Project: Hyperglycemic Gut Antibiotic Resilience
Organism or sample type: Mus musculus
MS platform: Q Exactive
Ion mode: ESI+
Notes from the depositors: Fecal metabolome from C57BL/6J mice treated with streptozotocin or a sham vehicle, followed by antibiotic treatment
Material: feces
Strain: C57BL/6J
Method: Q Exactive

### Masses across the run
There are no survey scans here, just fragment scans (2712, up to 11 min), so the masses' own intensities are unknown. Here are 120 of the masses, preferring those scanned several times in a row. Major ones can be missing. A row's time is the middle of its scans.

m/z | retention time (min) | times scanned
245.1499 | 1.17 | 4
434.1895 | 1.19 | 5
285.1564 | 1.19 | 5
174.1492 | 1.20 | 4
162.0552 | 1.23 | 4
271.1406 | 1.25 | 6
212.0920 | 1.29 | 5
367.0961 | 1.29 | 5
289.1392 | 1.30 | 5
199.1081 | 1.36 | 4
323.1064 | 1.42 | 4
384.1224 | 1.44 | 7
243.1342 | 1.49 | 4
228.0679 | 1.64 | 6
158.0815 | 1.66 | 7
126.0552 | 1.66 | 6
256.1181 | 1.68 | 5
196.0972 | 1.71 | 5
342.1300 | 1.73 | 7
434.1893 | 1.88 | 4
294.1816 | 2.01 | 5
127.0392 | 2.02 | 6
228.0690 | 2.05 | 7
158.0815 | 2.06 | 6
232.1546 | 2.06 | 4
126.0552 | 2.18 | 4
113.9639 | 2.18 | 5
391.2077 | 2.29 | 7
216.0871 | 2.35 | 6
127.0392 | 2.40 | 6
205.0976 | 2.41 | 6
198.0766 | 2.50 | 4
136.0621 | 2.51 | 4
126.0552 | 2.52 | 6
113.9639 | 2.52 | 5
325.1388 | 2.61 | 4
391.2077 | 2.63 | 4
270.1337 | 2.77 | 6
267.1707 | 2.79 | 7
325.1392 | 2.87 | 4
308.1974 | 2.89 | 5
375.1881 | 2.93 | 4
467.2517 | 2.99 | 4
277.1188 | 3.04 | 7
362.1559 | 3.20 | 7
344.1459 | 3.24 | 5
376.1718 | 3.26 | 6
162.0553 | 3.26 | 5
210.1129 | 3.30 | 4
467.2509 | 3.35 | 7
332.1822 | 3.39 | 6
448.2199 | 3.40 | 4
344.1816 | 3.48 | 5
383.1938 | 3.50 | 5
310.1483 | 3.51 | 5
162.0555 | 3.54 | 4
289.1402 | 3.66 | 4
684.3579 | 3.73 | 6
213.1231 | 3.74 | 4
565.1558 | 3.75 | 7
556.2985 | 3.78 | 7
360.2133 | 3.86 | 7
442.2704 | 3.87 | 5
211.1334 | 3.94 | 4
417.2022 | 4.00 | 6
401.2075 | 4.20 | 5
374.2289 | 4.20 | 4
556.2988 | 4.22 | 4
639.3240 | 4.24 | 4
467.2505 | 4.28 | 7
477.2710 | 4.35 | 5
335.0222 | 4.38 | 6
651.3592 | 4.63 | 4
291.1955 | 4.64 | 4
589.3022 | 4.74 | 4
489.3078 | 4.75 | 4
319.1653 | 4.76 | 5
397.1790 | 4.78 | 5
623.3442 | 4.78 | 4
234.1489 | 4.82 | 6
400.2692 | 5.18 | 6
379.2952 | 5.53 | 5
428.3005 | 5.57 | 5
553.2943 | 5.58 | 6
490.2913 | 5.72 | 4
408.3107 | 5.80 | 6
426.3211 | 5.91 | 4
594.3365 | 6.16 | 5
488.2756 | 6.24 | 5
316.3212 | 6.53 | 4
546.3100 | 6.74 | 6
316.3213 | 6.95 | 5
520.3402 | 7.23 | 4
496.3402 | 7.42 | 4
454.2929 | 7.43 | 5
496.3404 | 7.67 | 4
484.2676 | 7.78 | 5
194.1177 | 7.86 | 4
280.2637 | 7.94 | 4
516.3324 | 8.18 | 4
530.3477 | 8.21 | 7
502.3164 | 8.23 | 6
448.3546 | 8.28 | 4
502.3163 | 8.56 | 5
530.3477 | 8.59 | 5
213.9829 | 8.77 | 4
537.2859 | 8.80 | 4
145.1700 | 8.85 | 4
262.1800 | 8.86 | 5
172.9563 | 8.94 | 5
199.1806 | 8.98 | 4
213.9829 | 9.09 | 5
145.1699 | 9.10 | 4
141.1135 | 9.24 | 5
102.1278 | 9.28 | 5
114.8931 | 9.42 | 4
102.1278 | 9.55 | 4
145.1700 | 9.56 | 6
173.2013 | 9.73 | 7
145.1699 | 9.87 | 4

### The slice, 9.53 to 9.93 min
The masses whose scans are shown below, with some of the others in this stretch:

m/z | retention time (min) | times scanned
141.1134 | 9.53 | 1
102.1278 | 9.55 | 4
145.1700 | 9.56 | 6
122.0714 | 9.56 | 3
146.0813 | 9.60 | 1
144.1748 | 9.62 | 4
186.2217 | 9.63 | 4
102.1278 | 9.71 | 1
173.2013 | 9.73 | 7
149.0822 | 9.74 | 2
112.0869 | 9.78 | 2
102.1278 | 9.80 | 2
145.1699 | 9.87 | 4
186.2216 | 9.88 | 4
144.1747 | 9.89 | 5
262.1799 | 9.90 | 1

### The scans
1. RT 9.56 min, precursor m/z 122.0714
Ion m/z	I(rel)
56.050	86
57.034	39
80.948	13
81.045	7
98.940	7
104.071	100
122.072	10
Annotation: Low-mass fragments fit 81.045 C4H5N2+, 57.034 C3H5O+. No confident formula. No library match.

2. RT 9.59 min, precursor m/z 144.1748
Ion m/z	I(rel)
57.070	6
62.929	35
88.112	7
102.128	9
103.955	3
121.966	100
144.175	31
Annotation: Peaks explained: 102.128 C6H16N+, 88.112 C5H14N+, 57.070 C4H9+. Ion formula probably C9H22N+. Much of the strong signal is not assigned to this ion.

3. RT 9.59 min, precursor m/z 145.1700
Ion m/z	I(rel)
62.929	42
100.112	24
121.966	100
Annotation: Neutral losses: C2H7N to 100.112. Ion C8H21N2+, likely [M+H]+ of C8H20N2; structure open. Much of the strong signal is not assigned to this ion.

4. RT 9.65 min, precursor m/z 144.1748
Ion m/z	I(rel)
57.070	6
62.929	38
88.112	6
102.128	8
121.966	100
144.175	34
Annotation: Ion formula probably C9H22N+. Much of the strong signal is not assigned to this ion.

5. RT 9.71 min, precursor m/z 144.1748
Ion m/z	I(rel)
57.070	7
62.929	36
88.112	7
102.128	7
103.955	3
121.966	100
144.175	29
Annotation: Fragments: 102.128 C6H16N+, 88.112 C5H14N+, 57.070 C4H9+. Ion formula probably C9H22N+. Much of the strong signal is not assigned to this ion.

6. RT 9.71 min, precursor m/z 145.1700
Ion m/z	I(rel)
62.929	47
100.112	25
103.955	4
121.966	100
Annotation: Neutral losses: C2H7N to 100.112. Ion C8H21N2+, likely [M+H]+ of C8H20N2; structure open. Much of the strong signal is not assigned to this ion.

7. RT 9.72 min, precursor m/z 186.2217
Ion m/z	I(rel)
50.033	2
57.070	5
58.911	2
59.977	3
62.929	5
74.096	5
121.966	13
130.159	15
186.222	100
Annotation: Neutral losses: C4H8 to 130.159. Composition C12H28N+; not identified further.

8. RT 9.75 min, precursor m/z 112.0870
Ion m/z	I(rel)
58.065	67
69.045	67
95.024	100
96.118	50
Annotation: Ion C5H10N3+, likely [M+H]+ of C5H9N3; structure open.

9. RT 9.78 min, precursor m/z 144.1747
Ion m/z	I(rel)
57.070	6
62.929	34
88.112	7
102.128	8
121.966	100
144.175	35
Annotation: Ion formula probably C9H22N+. Much of the strong signal is not assigned to this ion.

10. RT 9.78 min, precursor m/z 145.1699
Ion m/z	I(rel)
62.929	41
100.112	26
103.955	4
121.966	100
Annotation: Neutral losses: C2H7N to 100.112. Ion C8H21N2+, likely [M+H]+ of C8H20N2; structure open. Much of the strong signal is not assigned to this ion.

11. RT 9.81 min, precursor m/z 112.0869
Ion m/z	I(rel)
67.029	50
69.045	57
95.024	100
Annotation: Neutral losses: C2H7N to 67.029. Ion C5H10N3+, likely [M+H]+ of C5H9N3; structure open. (p = 0.89).
Structure candidates for C5H9N3 [M+H]+, most likely first: 0.09 2-(1H-Imidazol-1-yl)ethanamine, NCCn1ccnc1; 0.04 1,4-dimethyl-2H-1,3,5-triazine, CC1=NCN(C)C=N1; 0.03 1-(2,3-dihydro-1H-imidazol-2-yl)-N-methylmethanimine, CN=CC1NC=CN1; 0.84 something else

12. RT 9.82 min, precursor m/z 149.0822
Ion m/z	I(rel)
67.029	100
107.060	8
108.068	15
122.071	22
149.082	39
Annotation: Neutral losses: HCN to 122.071. Ion C7H9N4+, likely [M+H]+ of C7H8N4; structure open. (p = 0.88).
Structure candidates for C7H8N4 [M+H]+, most likely first: 0.15 (2,6-dimethylpyrimidin-4-yl)cyanamide, Cc1cc(NC#N)nc(C)n1; 0.10 5,7-dimethyl-[1,2,4]triazolo[1,5-a]pyrimidine, Cc1cc(C)n2ncnc2n1; 0.05 5,7-dimethyl-[1,2,4]triazolo[4,3-c]pyrimidine, Cc1cc2nncn2c(C)n1; 0.03 5,7-Dimethyl-[1,2,4]triazolo[4,3-a]pyrimidine, Cc1cc(C)n2cnnc2n1; 0.67 something else

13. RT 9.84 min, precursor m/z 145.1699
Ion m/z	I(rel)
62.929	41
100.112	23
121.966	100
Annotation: Neutral losses: C2H7N to 100.112. Ion C8H21N2+, likely [M+H]+ of C8H20N2; structure open. Much of the strong signal is not assigned to this ion.

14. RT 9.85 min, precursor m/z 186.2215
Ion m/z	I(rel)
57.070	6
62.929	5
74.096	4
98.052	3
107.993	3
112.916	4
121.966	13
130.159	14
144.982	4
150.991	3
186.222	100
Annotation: Neutral losses: C4H8 to 130.159. Composition C12H28N+; not identified further.

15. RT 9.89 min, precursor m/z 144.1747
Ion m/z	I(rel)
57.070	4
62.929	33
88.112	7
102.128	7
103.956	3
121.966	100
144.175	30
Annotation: Assigned ions: 102.128 C6H16N+, 88.112 C5H14N+, 57.070 C4H9+. Ion formula probably C9H22N+. Much of the strong signal is not assigned to this ion.

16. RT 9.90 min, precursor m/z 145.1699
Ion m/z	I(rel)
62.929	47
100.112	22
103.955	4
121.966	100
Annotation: Neutral losses: C2H7N to 100.112. Ion C8H21N2+, likely [M+H]+ of C8H20N2; structure open. Much of the strong signal is not assigned to this ion.

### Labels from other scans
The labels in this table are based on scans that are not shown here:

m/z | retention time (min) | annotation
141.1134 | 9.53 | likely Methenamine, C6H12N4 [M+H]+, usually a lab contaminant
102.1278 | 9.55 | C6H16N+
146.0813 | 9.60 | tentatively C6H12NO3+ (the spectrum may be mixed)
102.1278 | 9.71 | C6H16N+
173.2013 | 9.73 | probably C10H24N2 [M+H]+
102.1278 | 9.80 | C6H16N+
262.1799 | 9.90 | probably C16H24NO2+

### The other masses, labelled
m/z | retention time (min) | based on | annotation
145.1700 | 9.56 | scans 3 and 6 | probably C8H20N2 [M+H]+ (the spectrum may be mixed)
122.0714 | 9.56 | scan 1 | unknown
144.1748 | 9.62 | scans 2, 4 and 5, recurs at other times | tentatively C9H22N+ (the spectrum may be mixed) (perhaps background, or a peak's tail)
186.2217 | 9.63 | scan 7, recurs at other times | probably C12H28N+ (perhaps background, or a peak's tail)
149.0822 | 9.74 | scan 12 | probably C7H8N4 [M+H]+
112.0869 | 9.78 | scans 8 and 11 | probably C5H9N3 [M+H]+
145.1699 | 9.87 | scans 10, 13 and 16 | probably C8H20N2 [M+H]+ (the spectrum may be mixed)
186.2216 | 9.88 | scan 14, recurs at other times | probably C12H28N+ (perhaps background, or a peak's tail)
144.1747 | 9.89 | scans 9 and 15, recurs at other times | tentatively C9H22N+ (the spectrum may be mixed) (perhaps background, or a peak's tail)